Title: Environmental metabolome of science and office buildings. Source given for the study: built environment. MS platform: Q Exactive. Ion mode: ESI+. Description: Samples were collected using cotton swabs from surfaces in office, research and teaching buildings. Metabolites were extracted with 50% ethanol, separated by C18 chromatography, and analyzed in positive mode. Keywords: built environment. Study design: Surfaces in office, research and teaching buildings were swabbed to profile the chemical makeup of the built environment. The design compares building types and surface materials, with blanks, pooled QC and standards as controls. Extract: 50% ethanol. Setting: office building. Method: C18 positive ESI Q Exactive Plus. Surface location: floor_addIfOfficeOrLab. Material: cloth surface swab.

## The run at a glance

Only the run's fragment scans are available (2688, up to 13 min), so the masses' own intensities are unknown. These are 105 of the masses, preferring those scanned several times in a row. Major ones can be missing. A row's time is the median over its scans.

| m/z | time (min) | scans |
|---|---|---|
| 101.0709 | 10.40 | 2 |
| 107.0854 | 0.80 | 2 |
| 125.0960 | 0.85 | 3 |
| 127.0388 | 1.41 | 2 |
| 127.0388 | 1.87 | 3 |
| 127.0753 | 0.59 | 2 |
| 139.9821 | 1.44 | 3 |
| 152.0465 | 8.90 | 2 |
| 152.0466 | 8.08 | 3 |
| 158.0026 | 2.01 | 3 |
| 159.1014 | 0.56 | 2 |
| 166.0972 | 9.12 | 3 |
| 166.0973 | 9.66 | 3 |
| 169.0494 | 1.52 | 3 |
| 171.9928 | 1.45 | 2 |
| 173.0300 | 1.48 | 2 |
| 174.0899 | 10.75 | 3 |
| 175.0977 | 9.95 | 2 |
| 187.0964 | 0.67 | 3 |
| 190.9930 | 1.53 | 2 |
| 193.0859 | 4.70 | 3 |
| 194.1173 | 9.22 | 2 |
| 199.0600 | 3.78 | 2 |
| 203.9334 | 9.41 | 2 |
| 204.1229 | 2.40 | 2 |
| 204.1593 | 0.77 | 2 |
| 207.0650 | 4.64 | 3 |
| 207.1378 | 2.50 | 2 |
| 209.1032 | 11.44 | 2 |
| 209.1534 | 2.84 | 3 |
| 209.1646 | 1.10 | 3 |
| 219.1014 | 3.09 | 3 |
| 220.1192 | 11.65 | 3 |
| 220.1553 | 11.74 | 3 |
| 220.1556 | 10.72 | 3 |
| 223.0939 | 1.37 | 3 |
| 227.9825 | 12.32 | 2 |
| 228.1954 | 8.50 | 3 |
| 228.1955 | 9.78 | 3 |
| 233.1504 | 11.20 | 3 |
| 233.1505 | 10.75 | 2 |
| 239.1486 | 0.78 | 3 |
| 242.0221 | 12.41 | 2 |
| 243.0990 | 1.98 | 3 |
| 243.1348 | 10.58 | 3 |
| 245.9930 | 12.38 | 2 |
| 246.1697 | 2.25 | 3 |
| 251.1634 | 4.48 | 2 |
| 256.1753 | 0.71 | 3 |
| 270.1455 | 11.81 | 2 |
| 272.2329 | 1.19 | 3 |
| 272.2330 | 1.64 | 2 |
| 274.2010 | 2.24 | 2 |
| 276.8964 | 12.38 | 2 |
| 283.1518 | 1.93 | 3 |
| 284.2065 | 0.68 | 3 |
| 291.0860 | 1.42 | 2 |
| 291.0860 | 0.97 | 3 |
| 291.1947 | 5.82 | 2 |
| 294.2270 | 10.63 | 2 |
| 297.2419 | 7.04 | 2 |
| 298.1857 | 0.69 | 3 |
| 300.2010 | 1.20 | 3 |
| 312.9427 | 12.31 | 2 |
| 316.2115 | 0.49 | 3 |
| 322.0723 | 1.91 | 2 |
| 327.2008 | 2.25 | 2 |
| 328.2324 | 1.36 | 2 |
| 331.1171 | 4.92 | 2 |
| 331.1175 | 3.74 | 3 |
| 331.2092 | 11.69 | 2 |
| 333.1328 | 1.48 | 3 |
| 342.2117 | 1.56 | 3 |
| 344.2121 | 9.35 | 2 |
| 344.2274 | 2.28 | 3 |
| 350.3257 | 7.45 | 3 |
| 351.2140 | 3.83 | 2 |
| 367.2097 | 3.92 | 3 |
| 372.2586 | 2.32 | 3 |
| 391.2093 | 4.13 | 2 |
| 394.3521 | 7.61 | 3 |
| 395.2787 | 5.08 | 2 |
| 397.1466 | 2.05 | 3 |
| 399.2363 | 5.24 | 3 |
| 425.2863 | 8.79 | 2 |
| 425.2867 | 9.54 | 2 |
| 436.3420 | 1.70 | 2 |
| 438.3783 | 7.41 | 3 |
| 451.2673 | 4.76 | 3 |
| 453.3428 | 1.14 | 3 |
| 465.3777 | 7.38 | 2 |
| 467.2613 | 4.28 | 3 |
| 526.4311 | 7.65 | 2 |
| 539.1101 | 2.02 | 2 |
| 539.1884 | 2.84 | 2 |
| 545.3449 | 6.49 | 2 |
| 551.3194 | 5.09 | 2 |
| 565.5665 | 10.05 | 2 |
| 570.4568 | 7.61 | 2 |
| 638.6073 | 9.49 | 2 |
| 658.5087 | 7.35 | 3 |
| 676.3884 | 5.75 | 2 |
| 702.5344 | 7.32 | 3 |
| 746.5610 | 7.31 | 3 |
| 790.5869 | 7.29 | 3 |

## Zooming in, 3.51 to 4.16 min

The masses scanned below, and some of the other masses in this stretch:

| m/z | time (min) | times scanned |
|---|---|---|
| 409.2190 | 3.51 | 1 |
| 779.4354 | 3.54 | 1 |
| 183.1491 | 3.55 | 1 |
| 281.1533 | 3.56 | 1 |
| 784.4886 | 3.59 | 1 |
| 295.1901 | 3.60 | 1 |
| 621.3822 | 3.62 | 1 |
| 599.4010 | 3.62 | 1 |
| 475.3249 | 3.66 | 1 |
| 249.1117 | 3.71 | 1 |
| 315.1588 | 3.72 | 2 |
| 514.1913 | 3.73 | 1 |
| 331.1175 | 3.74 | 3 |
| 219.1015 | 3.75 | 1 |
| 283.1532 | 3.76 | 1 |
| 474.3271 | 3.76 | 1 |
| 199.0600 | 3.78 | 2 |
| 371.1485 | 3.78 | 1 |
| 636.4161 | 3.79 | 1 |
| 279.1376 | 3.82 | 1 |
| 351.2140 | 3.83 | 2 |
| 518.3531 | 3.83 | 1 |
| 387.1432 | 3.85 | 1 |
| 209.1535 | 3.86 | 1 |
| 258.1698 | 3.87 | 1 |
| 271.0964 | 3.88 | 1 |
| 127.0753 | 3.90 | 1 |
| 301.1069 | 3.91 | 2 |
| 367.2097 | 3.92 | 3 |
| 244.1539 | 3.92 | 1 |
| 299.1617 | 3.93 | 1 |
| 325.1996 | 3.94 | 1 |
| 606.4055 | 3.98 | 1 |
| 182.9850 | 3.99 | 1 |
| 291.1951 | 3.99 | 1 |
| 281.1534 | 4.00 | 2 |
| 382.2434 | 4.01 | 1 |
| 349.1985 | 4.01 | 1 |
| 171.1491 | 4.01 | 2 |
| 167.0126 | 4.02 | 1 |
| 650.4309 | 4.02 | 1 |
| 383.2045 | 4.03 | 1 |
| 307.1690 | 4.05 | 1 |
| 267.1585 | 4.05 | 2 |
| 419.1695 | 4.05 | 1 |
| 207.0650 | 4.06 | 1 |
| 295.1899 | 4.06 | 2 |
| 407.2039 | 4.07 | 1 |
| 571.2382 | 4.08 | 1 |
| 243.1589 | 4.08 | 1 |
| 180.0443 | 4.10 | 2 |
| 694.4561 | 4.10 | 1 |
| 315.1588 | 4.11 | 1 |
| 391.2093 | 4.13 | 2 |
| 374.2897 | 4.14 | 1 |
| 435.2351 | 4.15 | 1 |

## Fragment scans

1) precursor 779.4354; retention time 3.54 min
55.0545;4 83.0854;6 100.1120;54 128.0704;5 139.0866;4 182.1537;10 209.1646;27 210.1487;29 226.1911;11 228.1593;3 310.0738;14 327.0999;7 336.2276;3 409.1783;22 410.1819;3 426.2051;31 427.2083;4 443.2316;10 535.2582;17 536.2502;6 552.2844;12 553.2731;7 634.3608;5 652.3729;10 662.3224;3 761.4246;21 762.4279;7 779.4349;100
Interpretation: Neutral losses: H2O to 761.4246. Small ions: 139.0866 C7H11N2O+, 128.0704 C6H10NO2+, 100.1120 C6H14N+, 83.0854 C6H11+, 55.0545 C4H7+.

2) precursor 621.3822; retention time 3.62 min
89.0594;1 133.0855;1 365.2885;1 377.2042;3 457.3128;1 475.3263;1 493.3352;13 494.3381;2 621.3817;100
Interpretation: Ion C30H54N4NaO8+, likely [M+Na]+ of C30H54N4O8; structure open. This ion alone may not settle the call.
Peak assignments:
377.2042 C18H30N2NaO5+
457.3128 C23H46NaO7+ (C7H8N4O lost)
493.3352 C24H46N4NaO5+ (C6H8O3 lost)
621.3817 C30H54N4NaO8+ (precursor)

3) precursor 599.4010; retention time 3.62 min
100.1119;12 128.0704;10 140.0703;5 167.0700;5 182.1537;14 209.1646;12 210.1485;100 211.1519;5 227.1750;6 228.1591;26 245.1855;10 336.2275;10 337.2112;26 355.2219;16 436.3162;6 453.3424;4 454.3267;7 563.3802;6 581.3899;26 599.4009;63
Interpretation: Comes out with scan 2, and the two masses fit one molecule, C30H54N4O8, as [M+Na]+ there and [M+H]+ here. The ion is then C30H55N4O8+.
Structure candidates for C30H54N4O8 [M+H]+, most likely first:
O=C(O)CCCCC(=O)NCCCCCCNC(=O)CCCCC(=O)NCCCCCCNC(=O)CCCCC(=O)O (in silico) (10%)
none of these (90%)
Peak assignments:
100.1119 C6H14N+
128.0704 C6H10NO2+
140.0703 C7H10NO2+
167.0700 C9H11O3+
182.1537 C11H20NO+
209.1646 C12H21N2O+
210.1485 C12H20NO2+
227.1750 C12H23N2O2+
228.1591 C12H22NO3+
245.1855 C12H25N2O3+
336.2275 C18H30N3O3+
337.2112 C18H29N2O4+
355.2219 C18H31N2O5+
436.3162 C24H42N3O4+ (C6H13NO4 lost)
453.3424 C24H45N4O4+ (C6H10O4 lost)
454.3267 C24H44N3O5+ (C6H11NO3 lost)
563.3802 C30H51N4O6+ (2 H2O lost)
581.3899 C30H53N4O7+ (H2O lost)
599.4009 C30H55N4O8+ (precursor)

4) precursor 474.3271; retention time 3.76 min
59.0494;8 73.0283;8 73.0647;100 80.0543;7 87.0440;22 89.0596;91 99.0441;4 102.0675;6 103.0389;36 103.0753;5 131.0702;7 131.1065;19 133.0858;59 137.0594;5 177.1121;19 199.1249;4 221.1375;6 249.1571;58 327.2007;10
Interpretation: Best ion formula, uncertain: C21H48NO10+.
Peak assignments:
59.0494 C3H7O+
73.0283 C3H5O2+
73.0647 C4H9O+
87.0440 C4H7O2+
89.0596 C4H9O2+
99.0441 C5H7O2+
103.0389 C4H7O3+
103.0753 C5H11O2+
131.0702 C6H11O3+
131.1065 C7H15O2+
133.0858 C6H13O3+
137.0594 C8H9O2+
177.1121 C8H17O4+
221.1375 C10H21O5+
327.2007 C14H31O8+ (C7H17NO2 lost)

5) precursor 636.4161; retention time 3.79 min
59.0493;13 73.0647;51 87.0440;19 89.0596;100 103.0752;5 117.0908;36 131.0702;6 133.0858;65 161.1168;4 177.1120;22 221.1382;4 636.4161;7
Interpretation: [M+NH4]+ of C28H58O14; best candidate, uncertain: CCOCCOCCOCCOCCOCCOCCOCCOCCOCCOCCOCCOCCOCCO.
Structure candidates for C28H58O14 [M+NH4]+, most likely first:
CCOCCOCCOCCOCCOCCOCCOCCOCCOCCOCCOCCOCCOCCO (67%)
none of these (33%)
Peak assignments:
59.0493 C3H7O+
73.0647 C4H9O+
87.0440 C4H7O2+
89.0596 C4H9O2+
103.0752 C5H11O2+
117.0908 C6H13O2+
131.0702 C6H11O3+
133.0858 C6H13O3+
161.1168 C8H17O3+
177.1120 C8H17O4+
221.1382 C10H21O5+
636.4161 C28H62NO14+ (precursor)

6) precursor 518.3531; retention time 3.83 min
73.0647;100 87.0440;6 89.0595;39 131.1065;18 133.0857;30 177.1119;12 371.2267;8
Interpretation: Ion C23H52NO11+, likely [M+NH4]+ of C23H48O11; structure open.
Structure candidates for C23H48O11 [M+NH4]+, most likely first:
COCC(C)OCC(C)OCCOCCOCCOCCOCCOCCOCCOCCO (in silico) (12%)
none of these (88%)
Peak assignments:
73.0647 C4H9O+
87.0440 C4H7O2+
89.0595 C4H9O2+
131.1065 C7H15O2+
133.0857 C6H13O3+
177.1119 C8H17O4+
371.2267 C16H35O9+ (C7H17NO2 lost)

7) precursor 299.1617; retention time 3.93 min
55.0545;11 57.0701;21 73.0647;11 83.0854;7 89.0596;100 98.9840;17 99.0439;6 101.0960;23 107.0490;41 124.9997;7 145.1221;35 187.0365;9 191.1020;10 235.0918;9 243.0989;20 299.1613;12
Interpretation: Tentatively Bis(2-butoxyethyl) hydrogen phosphate, CCCCOCCOP(=O)(O)OCCOCCCC or a related isomer (C12H27O6P, [M+H]+). This scan alone may not settle the call.
Structure candidates for C12H27O6P [M+H]+, most likely first:
Bis(2-butoxyethyl) hydrogen phosphate, CCCCOCCOP(=O)(O)OCCOCCCC (14%)
none of these (86%)
Peak assignments:
55.0545 C4H7+
57.0701 C4H9+
73.0647 C4H9O+
83.0854 C6H11+
89.0596 C4H9O2+
98.9840 H4O4P+
99.0439 C5H7O2+
101.0960 C6H13O+ (C6H15O5P lost)
107.0490 C7H7O+
124.9997 C2H6O4P+ (C10H22O2 lost)
145.1221 C8H17O2+ (C4H11O4P lost)
187.0365 C4H12O6P+ (C8H16 lost)
243.0989 C8H20O6P+ (C4H8 lost)
299.1613 C12H28O6P+ (precursor)

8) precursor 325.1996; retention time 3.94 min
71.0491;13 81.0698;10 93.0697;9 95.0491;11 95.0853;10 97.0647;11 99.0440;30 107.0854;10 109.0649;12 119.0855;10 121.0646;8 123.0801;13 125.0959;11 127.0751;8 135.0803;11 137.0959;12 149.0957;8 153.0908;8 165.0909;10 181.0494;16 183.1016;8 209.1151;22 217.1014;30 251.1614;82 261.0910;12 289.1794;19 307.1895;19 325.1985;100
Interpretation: Neutral losses: H2O to 307.1895, 2 H2O to 289.1794. Small ions: 165.0909 C10H13O2+, 153.0908 C9H13O2+, 149.0957 C10H13O+, 137.0959 C9H13O+, 135.0803 C9H11O+, 127.0751 C7H11O2+, 125.0959 C8H13O+, 123.0801 C8H11O+, 121.0646 C8H9O+, 119.0855 C9H11+, 109.0649 C7H9O+, 107.0854 C8H11+, 99.0440 C5H7O2+, 97.0647 C6H9O+, 95.0853 C7H11+, 95.0491 C6H7O+, 93.0697 C7H9+, 81.0698 C6H9+, 71.0491 C4H7O+.

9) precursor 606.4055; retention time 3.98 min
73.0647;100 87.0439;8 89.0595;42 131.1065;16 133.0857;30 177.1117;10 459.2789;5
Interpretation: Ion C27H60NO13+, likely [M+NH4]+ of C27H56O13; structure open. This scan alone may not settle the call.
Peak assignments:
73.0647 C4H9O+
87.0439 C4H7O2+
89.0595 C4H9O2+
131.1065 C7H15O2+
133.0857 C6H13O3+
177.1117 C8H17O4+
459.2789 C20H43O11+ (C7H17NO2 lost)

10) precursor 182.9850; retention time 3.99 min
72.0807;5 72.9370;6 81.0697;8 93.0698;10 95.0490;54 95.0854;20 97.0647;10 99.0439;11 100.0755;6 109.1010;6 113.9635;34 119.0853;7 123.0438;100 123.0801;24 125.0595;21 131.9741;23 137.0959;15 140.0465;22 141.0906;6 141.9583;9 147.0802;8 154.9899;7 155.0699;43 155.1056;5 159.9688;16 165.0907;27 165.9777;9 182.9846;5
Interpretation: Likely iron adduct ion: FeC5H7N2O2+. This scan alone may not settle the call.

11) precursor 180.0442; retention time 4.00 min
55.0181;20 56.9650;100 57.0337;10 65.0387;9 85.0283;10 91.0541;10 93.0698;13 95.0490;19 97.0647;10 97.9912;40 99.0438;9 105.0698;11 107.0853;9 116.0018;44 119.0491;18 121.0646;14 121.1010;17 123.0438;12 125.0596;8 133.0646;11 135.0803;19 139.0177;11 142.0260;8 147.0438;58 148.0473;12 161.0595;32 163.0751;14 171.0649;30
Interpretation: Small ions: 105.0698 C8H9+, 85.0283 C4H5O2+, 57.0337 C3H5O+, 55.0181 C3H3O+.

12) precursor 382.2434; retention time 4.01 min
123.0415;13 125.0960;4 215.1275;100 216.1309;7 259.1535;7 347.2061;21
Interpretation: The ion is C17H36NO8+. This scan alone may not settle the call. Some main peaks are unassigned, so the spectrum may be mixed.

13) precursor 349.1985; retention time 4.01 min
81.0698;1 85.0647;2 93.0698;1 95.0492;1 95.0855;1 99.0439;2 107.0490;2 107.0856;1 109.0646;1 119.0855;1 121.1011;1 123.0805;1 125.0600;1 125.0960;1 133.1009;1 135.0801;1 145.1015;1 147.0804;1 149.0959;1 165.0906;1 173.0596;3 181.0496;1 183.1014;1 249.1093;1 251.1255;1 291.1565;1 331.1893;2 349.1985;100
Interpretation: Best ion formula, uncertain: C18H30NaO5+. This scan alone may not settle the call.
Peak assignments:
81.0698 C6H9+
85.0647 C5H9O+
93.0698 C7H9+
95.0492 C6H7O+
95.0855 C7H11+
99.0439 C5H7O2+
107.0490 C7H7O+
107.0856 C8H11+
109.0646 C7H9O+
119.0855 C9H11+
121.1011 C9H13+
123.0805 C8H11O+
125.0600 C7H9O2+
125.0960 C8H13O+
133.1009 C10H13+
135.0801 C9H11O+
145.1015 C11H13+
147.0804 C10H11O+
149.0959 C10H13O+
165.0906 C10H13O2+ (C8H17NaO3 lost)
173.0596 C11H9O2+
181.0496 C9H9O4+
183.1014 C10H15O3+ (C8H15NaO2 lost)
249.1093 C12H18NaO4+ (C6H12O lost)
251.1255 C12H20NaO4+ (C6H10O lost)
291.1565 C15H24NaO4+ (C3H6O lost)
349.1985 C18H30NaO5+ (precursor)

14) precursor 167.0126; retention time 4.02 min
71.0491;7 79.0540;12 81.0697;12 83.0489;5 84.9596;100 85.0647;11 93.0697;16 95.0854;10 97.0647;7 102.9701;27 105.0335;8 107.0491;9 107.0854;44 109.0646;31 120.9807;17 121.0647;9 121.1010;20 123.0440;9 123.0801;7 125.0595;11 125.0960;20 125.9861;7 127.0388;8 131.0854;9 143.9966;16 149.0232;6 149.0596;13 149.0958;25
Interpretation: Likely inorganic or metal-containing ion. This scan alone may not settle the call.

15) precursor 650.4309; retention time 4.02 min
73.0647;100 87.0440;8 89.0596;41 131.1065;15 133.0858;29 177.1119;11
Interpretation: Ion C29H64NO14+, likely [M+NH4]+ of C29H60O14; structure open. This scan alone may not settle the call.
Peak assignments:
73.0647 C4H9O+
87.0440 C4H7O2+
89.0596 C4H9O2+
131.1065 C7H15O2+
133.0858 C6H13O3+
177.1119 C8H17O4+

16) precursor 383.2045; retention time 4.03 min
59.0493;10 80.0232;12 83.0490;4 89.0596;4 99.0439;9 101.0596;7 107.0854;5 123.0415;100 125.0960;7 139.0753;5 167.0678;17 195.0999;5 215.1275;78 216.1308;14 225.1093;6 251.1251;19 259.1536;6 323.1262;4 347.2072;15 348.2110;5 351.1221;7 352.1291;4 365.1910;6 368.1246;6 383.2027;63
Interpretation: Formula candidates: C18H32NaO7+, score 0.10. Small ions: 125.0960 C8H13O+, 101.0596 C5H9O2+, 99.0439 C5H7O2+, 59.0493 C3H7O+.

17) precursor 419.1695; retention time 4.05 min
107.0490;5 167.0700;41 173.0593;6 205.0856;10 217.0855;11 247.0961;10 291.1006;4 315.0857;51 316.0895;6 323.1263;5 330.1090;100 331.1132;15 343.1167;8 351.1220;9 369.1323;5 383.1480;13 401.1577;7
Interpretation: Likely syringaresinol, COc1cc(C2OCC3C(c4cc(OC)c(O)c(OC)c4)OCC23)cc(OC)c1O or a close isomer (C22H26O8, [M+H]+).
Structure candidates for C22H26O8 [M+H]+, most likely first:
syringaresinol, COc1cc(C2OCC3C(c4cc(OC)c(O)c(OC)c4)OCC23)cc(OC)c1O (34%)
none of these (66%)
Peak assignments:
107.0490 C7H7O+
167.0700 C9H11O3+
173.0593 C11H9O2+
205.0856 C12H13O3+
217.0855 C13H13O3+
247.0961 C14H15O4+ (C8H12O4 lost)
291.1006 C19H15O3+
315.0857 C17H15O6+ (C5H12O2 lost)
330.1090 C18H18O6+•
343.1167 C19H19O6+ (C3H8O2 lost)
351.1220 C21H19O5+
369.1323 C21H21O6+
383.1480 C22H23O6+ (2 H2O lost)

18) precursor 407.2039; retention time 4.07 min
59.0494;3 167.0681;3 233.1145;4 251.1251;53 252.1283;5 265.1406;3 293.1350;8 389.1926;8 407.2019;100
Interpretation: Best ion formula, uncertain: C20H32NaO7+.
Peak assignments:
59.0494 C3H7O+
167.0681 C7H12NaO3+
233.1145 C12H18NaO3+ (C8H14O4 lost)
251.1251 C12H20NaO4+ (C8H12O3 lost)
265.1406 C13H22NaO4+ (C7H10O3 lost)
293.1350 C14H22NaO5+ (C6H10O2 lost)
389.1926 C20H30NaO6+ (H2O lost)
407.2019 C20H32NaO7+ (precursor)

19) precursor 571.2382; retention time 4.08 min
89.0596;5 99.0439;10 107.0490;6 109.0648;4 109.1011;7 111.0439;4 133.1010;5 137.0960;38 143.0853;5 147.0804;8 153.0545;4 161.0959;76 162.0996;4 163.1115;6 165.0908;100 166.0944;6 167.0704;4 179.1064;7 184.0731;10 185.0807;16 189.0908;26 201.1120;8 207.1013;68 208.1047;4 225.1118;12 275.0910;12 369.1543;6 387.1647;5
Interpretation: Ion C27H39O13+, likely [M+H]+ of C27H38O13; structure open. Class: Saccharolipids.
Peak assignments:
89.0596 C4H9O2+
99.0439 C5H7O2+
107.0490 C7H7O+
109.0648 C7H9O+
109.1011 C8H13+
111.0439 C6H7O2+
133.1010 C10H13+
137.0960 C9H13O+
143.0853 C11H11+
147.0804 C10H11O+
153.0545 C8H9O3+
161.0959 C11H13O+
163.1115 C11H15O+
165.0908 C10H13O2+
167.0704 C9H11O3+
179.1064 C11H15O2+
185.0807 C9H13O4+
189.0908 C12H13O2+
201.1120 C10H17O4+
207.1013 C12H15O3+
225.1118 C12H17O4+
275.0910 C15H15O5+
369.1543 C18H25O8+
387.1647 C18H27O9+ (C9H12O4 lost)

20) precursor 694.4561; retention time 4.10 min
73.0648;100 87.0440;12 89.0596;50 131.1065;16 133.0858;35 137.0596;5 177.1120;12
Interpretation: Small ions: 137.0596 C8H9O2+, 133.0858 C6H13O3+, 131.1065 C7H15O2+, 89.0596 C4H9O2+, 87.0440 C4H7O2+, 73.0648 C4H9O+.

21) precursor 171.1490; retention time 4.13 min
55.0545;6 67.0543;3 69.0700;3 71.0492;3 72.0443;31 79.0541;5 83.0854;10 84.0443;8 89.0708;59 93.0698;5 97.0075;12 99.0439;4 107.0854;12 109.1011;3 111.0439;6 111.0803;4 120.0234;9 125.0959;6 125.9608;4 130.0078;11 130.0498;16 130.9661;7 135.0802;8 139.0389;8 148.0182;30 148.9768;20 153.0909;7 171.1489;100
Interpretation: Tentatively 3-Cyclohexyl-1,1-dimethylurea, CN(C)C(=O)NC1CCCCC1 or a related isomer (C9H18N2O, [M+H]+).

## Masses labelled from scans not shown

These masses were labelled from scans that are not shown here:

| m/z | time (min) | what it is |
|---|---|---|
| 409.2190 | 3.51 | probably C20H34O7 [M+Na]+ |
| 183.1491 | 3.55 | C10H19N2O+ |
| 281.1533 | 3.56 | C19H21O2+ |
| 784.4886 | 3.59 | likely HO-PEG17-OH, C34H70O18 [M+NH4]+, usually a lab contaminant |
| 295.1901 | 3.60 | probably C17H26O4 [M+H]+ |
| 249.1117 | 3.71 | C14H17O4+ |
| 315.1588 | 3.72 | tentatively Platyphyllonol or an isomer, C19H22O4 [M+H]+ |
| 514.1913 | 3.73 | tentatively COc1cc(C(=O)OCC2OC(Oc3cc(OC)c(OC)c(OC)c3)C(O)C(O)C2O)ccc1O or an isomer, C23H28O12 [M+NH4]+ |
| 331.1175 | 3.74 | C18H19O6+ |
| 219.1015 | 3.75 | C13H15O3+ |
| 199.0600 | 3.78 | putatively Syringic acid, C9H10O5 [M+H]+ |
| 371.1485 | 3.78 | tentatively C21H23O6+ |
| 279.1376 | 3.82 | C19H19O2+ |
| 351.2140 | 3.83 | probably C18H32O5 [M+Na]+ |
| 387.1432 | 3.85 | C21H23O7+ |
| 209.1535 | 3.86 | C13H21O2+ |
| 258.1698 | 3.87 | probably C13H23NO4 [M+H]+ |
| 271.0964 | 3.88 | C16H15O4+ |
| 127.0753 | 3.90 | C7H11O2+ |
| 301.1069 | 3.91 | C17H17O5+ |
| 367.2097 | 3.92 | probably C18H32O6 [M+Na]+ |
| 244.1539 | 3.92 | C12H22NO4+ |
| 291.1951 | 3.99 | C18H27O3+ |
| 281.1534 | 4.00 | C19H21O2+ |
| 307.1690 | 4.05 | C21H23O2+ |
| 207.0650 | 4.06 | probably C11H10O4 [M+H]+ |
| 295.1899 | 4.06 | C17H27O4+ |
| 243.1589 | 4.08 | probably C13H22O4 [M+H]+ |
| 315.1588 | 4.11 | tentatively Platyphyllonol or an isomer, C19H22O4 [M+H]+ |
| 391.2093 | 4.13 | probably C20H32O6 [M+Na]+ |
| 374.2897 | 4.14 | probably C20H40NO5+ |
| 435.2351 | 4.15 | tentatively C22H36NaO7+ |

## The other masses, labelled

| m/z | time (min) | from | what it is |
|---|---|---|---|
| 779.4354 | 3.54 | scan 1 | no label |
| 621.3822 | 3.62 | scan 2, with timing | probably [M+Na]+ of the molecule that gives 599.4010 (C30H54N4O8) |
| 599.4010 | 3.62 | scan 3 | probably C30H54N4O8 [M+H]+ |
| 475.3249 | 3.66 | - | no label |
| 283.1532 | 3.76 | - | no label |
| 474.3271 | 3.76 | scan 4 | tentatively C21H48NO10+, in a PEG-type series, so probably a contaminant |
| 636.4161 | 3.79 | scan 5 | tentatively CCOCCOCCOCCOCCOCCOCCOCCOCCOCCOCCOCCOCCOCCO, C28H58O14 [M+NH4]+, usually a lab contaminant |
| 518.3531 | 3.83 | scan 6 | probably C23H48O11 [M+NH4]+, in a PEG-type series, so probably a contaminant |
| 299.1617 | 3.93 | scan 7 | tentatively Bis(2-butoxyethyl) hydrogen phosphate or an isomer, C12H27O6P [M+H]+, usually a lab contaminant |
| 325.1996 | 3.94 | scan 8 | no label |
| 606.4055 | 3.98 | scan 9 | probably C27H56O13 [M+NH4]+, in a PEG-type series, so probably a contaminant |
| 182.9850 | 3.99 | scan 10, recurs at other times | probably an iron adduct ion (perhaps background, or a peak's tail) |
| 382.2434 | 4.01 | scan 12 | probably C17H36NO8+ (the spectrum may be mixed) |
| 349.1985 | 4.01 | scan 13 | tentatively C18H30NaO5+ |
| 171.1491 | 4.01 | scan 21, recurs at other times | tentatively 3-Cyclohexyl-1,1-dimethylurea or an isomer, C9H18N2O [M+H]+ (perhaps background, or a peak's tail) |
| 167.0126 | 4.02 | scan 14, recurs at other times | probably an inorganic or metal-containing ion (perhaps background, or a peak's tail) |
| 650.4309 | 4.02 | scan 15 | probably C29H60O14 [M+NH4]+, in a PEG-type series, so probably a contaminant |
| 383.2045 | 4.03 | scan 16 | no label |
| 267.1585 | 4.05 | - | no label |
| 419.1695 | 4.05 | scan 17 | likely syringaresinol or an isomer, C22H26O8 [M+H]+ |
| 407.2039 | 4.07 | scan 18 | tentatively C20H32NaO7+ |
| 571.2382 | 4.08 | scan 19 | probably C27H38O13 [M+H]+ |
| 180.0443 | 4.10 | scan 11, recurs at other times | no label (perhaps background, or a peak's tail) |
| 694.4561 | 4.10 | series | likely a PEG-type polymer or detergent, in a series with steps of C2H4O |

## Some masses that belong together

- At 3.62 min, 2 masses probably come from one molecule, C30H54N4O8: 599.4010 [M+H]+ and 621.3822 [M+Na]+.